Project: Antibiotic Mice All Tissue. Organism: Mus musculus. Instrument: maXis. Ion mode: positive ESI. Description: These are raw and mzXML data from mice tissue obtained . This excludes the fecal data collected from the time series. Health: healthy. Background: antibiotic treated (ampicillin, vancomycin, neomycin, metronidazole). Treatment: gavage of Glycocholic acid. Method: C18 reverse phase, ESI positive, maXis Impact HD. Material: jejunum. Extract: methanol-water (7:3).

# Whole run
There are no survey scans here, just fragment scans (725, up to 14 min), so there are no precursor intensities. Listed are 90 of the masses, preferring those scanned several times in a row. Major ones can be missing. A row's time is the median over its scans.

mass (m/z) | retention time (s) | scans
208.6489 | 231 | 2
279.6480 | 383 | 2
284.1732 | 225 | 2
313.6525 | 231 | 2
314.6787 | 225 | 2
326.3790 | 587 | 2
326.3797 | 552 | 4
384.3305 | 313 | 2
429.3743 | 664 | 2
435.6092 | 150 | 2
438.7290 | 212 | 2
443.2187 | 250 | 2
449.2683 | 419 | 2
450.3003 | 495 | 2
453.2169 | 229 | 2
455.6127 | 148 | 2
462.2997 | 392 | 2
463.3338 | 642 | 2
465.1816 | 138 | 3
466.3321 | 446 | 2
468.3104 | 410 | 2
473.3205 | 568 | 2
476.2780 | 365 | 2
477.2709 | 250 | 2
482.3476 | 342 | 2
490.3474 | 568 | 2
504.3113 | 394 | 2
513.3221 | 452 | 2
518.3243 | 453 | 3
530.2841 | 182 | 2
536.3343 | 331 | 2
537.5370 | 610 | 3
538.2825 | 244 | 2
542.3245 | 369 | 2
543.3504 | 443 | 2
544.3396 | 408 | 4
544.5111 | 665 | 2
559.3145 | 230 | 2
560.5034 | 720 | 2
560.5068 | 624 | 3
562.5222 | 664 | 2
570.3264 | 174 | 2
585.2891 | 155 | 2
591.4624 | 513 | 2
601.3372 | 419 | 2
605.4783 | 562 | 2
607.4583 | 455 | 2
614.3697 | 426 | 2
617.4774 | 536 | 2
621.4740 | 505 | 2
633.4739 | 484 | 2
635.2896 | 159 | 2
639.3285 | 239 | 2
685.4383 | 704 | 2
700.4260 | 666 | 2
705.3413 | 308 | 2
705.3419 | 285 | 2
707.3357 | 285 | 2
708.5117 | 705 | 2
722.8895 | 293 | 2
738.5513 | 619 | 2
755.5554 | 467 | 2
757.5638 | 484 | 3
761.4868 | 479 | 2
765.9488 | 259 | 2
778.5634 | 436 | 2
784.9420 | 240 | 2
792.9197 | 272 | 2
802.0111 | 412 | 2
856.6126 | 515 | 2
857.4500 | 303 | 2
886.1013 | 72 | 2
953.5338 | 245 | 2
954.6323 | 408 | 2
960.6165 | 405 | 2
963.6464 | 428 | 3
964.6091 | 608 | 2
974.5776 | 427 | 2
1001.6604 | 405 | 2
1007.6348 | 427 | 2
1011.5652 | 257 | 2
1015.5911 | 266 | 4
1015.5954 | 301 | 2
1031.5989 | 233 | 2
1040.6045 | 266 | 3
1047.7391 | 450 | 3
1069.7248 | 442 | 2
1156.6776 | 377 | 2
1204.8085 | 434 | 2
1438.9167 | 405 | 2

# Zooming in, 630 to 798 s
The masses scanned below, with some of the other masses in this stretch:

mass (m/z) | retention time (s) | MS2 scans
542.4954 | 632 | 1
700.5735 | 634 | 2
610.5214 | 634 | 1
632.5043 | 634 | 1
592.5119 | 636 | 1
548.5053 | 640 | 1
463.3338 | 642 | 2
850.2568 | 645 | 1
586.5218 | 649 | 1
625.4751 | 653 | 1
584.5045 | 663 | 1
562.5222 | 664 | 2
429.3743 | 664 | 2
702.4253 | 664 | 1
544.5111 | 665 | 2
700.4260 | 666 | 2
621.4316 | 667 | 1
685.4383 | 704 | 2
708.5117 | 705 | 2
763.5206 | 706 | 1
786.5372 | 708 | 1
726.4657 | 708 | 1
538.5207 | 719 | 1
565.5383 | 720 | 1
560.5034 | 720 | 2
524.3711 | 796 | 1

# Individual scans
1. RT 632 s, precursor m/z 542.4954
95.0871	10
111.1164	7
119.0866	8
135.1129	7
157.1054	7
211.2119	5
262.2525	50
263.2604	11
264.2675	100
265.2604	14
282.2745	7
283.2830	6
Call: A weak lead: Cer 36:4;O2, C36H65NO3, [M+H-H2O]+. This scan alone may not settle the call. Confidence 0.56.
Assigned peaks: 95.0871 C7H11+ | 111.1164 C8H15+ | 119.0866 C9H11+ | 262.2525 C18H32N+ | 264.2675 C18H34N+

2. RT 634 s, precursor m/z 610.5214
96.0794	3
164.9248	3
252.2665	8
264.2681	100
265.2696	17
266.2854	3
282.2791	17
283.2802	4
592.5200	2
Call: Likely the lipid Cer 40:7;O2 (C40H67NO3, [M+H]+). Confidence 0.80.
Assigned peaks: 264.2681 C18H34N+ | 282.2791 C18H36NO+

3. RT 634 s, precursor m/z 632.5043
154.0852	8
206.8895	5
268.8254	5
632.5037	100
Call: Appears at about the same time as scan 2, and together they fit one molecule, C40H67NO3, as [M+H]+ there and [M+Na]+ here. The ion is then C40H67NNaO3+.

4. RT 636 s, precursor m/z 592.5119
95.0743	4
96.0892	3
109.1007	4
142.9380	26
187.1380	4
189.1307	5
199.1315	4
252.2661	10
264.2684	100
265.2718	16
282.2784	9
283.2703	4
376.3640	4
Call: Appears at about the same time as scan 2, and together they fit one molecule, C40H67NO3, as [M+H]+ there and [M+H-H2O]+ here. A weak lead: Cer 40:7;O2, C40H67NO3, [M+H-H2O]+. Another ion of the same compound would help confirm this. Confidence 0.55.
Assigned peaks: 264.2684 C18H34N+ | 282.2784 C18H36NO+

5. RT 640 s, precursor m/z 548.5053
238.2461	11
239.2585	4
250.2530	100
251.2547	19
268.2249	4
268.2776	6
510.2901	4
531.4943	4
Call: A weak lead: Cer 35:3;O2, C35H65NO3, [M+H]+. Confidence 0.51.
Assigned peaks: 250.2530 C17H32N+

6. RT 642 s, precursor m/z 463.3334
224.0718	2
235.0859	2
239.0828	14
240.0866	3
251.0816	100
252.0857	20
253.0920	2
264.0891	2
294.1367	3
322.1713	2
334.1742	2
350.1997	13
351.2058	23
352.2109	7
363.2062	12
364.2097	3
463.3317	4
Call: Tentatively 1,4-bis(octylamino)anthracene-9,10-dione, CCCCCCCCNc1ccc(NCCCCCCCC)c2c1C(=O)c1ccccc1C2=O or a related isomer (C30H42N2O2, [M+H]+). This scan alone may not settle the call. Confidence 0.52.
Assigned peaks: 239.0828 C14H11N2O2+ | 251.0816 C15H11N2O2+ | 351.2058 C22H27N2O2+ (C8H16 lost) | 363.2062 C23H27N2O2+ (C7H16 lost) | 463.3317 precursor
Structure candidates for C30H42N2O2 [M+H]+, most likely first: 1,4-bis(octylamino)anthracene-9,10-dione, CCCCCCCCNc1ccc(NCCCCCCCC)c2c1C(=O)c1ccccc1C2=O: 23% | 1,4-bis(2-ethylhexylamino)anthracene-9,10-dione, CCCCC(CC)CNc1ccc(NCC(CC)CCCC)c2c1C(=O)c1ccccc1C2=O: 23% | other: 54%

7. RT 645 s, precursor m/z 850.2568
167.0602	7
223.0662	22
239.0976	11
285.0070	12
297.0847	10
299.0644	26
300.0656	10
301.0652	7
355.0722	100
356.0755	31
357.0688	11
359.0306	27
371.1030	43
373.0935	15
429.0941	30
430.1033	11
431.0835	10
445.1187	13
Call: Reads as siloxane background ion. Confidence 0.95.

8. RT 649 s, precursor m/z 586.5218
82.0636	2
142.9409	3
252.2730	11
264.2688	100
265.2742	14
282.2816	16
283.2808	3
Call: C38H68NO3+; most likely C38H67NO3 as [M+H]+. No structure assigned. Confidence 0.99.
Assigned peaks: 264.2688 C18H34N+ | 282.2816 C18H36NO+

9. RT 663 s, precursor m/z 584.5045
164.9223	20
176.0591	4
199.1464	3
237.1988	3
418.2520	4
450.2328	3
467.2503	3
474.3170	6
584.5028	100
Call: The ion is C36H67NNaO3+. Another ion of the same compound would help confirm this.

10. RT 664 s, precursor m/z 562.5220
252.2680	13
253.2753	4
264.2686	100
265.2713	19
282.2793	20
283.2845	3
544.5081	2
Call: Level 3: Cer 18:1;O2/18:2 | C36H67NO3 | [M+H]+.
Assigned peaks: 252.2680 C17H34N+ | 264.2686 C18H34N+ | 282.2793 C18H36NO+

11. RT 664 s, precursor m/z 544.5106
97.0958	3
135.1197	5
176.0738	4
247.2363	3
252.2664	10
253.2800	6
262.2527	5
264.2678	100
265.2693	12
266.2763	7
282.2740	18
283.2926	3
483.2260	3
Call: Elutes with scan 10, and the two masses fit one molecule, C36H67NO3, as [M+H]+ there and [M+H-H2O]+ here. Cer 18:1;O2/18:2, C36H67NO3, [M+H-H2O]+; ceramide by its class-specific fragments.
Assigned peaks: 262.2527 C18H32N+ | 264.2678 C18H34N+

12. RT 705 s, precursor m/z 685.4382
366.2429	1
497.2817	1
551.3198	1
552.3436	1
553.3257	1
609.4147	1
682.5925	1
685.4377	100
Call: Best ion formula, uncertain: C42H63NaO4P+. Confidence 0.87. Likely class: Organic phosphoric acids and derivatives. Another ion of the same compound would help confirm this.
Assigned peaks: 609.4147 C38H58O4P+ (C4H5Na lost) | 685.4377 precursor

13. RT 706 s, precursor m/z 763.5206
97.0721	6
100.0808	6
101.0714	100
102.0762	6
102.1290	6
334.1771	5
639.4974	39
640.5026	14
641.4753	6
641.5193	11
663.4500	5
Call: Best ion formula, uncertain: C42H77NaO8P+. Another ion of the same compound would help confirm this.

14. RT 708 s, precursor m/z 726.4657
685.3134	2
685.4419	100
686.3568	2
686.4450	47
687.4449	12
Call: Candidate ion formulas, none certain: C35H68NO14+ 0.16. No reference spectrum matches.

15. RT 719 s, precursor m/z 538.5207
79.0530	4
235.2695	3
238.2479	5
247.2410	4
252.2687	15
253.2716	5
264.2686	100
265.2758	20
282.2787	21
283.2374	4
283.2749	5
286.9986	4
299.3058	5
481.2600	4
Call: Level 3: Cer 18:1;O2/16:0 | C34H67NO3 | [M+H]+.
Assigned peaks: 79.0530 C6H7+ | 252.2687 C17H34N+ | 264.2686 C18H34N+ | 282.2787 C18H36NO+

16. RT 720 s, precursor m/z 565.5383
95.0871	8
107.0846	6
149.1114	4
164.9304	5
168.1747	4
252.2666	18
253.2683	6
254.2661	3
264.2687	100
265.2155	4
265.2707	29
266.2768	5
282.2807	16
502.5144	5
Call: Fragments with one fitting formula: 95.0871 C7H11+. Candidate ion formulas, none certain: C35H69N2O3+ 0.13. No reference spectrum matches.

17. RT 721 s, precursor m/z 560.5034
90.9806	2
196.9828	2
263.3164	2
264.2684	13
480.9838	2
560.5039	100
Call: Comes out with scan 15, and together they fit one molecule, C34H67NO3, as [M+H]+ there and [M+Na]+ here. Likely the lipid Cer 34:1;O2 (C34H67NO3, [M+Na]+). Another ion of the same compound would help confirm this. Confidence 0.72.

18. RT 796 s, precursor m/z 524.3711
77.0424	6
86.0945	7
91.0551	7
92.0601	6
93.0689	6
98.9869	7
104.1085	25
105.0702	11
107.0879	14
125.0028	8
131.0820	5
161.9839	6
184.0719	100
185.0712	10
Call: Lipid: LPC 18:0 (C26H54NO7P, [M+H]+).
Assigned peaks: 91.0551 C7H7+ | 93.0689 C7H9+ | 104.1085 C5H14NO+ | 105.0702 C8H9+ | 184.0719 C5H15NO4P+

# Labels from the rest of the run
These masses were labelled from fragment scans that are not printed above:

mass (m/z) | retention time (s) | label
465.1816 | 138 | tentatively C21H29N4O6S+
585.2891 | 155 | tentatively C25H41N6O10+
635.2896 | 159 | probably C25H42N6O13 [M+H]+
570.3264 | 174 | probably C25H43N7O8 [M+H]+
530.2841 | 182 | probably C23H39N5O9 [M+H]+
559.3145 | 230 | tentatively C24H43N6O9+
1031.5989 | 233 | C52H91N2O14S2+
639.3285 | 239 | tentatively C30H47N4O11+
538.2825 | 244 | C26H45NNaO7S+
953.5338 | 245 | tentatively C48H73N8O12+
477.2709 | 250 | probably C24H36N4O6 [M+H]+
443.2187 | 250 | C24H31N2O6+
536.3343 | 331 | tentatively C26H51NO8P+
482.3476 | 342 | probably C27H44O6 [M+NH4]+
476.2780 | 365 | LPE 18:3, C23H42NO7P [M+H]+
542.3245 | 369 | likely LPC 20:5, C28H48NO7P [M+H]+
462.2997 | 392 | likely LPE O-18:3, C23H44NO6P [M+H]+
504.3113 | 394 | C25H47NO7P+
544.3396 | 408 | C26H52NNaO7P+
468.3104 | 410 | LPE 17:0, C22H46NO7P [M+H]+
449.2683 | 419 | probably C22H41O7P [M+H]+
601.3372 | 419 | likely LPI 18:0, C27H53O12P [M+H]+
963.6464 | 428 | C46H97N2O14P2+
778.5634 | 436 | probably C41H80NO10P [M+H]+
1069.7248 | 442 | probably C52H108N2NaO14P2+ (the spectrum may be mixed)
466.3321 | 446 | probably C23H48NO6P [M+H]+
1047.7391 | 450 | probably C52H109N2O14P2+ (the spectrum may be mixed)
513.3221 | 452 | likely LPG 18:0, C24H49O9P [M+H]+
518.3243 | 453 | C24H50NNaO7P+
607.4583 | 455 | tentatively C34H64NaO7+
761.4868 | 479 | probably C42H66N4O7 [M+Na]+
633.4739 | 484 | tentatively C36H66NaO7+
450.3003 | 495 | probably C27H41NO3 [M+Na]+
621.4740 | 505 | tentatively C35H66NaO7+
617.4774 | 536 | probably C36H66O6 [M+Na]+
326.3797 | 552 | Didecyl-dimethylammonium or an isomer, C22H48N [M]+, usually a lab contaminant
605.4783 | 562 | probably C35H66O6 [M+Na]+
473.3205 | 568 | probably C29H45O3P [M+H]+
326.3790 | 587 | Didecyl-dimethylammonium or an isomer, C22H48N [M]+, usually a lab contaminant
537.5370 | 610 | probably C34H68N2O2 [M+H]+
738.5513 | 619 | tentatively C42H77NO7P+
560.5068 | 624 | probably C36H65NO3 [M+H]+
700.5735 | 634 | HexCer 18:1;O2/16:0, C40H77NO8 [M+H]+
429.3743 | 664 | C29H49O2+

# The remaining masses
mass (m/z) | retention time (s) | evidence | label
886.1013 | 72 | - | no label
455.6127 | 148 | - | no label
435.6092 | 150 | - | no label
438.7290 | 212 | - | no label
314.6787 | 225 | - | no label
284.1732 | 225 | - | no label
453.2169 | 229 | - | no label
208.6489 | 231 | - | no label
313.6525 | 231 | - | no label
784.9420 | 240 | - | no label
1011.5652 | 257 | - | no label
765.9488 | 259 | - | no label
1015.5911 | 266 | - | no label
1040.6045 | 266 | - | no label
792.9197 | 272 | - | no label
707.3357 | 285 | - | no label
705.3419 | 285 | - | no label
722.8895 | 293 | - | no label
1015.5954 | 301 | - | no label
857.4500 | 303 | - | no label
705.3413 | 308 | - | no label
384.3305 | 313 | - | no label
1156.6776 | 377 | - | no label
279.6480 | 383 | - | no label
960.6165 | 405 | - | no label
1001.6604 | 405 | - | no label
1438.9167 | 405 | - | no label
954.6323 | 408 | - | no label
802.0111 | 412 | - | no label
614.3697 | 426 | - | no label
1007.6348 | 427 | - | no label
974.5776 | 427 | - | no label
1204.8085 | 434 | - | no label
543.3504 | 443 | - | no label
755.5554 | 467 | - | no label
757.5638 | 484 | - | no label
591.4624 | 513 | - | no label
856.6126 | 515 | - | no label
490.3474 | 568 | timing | probably [M+NH4]+ of the molecule that gives 473.3205 (C29H45O3P)
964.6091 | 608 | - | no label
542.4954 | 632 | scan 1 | tentatively Cer 36:4;O2, C36H65NO3 [M+H-H2O]+
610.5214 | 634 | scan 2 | likely Cer 40:7;O2, C40H67NO3 [M+H]+
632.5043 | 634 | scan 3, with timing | probably [M+Na]+ of the molecule that gives 610.5214 (likely Cer 40:7;O2)
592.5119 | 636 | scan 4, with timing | probably [M+H-H2O]+ of the molecule that gives 610.5214 (likely Cer 40:7;O2)
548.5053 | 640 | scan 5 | tentatively Cer 35:3;O2, C35H65NO3 [M+H]+
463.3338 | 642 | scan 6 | tentatively 1,4-bis(octylamino)anthracene-9,10-dione or an isomer, C30H42N2O2 [M+H]+, usually a lab contaminant
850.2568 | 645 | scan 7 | probably a siloxane background ion
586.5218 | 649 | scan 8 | probably C38H67NO3 [M+H]+
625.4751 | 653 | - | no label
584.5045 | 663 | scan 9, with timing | probably [M+Na]+ of the molecule that gives 562.5222 (Cer 18:1;O2/18:2)
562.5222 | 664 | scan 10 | Cer 18:1;O2/18:2, C36H67NO3 [M+H]+
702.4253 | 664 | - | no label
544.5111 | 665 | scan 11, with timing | probably [M+H-H2O]+ of the molecule that gives 562.5222 (Cer 18:1;O2/18:2)
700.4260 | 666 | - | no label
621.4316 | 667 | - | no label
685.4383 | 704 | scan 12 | tentatively C42H63NaO4P+
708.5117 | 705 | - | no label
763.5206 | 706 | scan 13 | tentatively C42H77NaO8P+
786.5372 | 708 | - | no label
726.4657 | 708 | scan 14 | no label
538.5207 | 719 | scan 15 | Cer 18:1;O2/16:0, C34H67NO3 [M+H]+
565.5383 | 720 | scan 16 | no label
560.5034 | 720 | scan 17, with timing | probably [M+Na]+ of the molecule that gives 538.5207 (Cer 18:1;O2/16:0)
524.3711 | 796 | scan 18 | LPC 18:0, C26H54NO7P [M+H]+

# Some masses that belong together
- At 568 s, 2 masses probably come from one molecule, C29H45O3P: 473.3205 [M+H]+ and 490.3474 [M+NH4]+.
- At 634 s, 3 masses probably come from one molecule, likely Cer 40:7;O2 (C40H67NO3): 610.5214 [M+H]+, 632.5043 [M+Na]+ and 592.5119 [M+H-H2O]+.
- At 664 s, 3 masses probably come from one molecule, Cer 18:1;O2/18:2 (C36H67NO3): 562.5222 [M+H]+, 584.5045 [M+Na]+ and 544.5111 [M+H-H2O]+.
- At 719 s, 2 masses probably come from one molecule, Cer 18:1;O2/16:0 (C34H67NO3): 538.5207 [M+H]+ and 560.5034 [M+Na]+.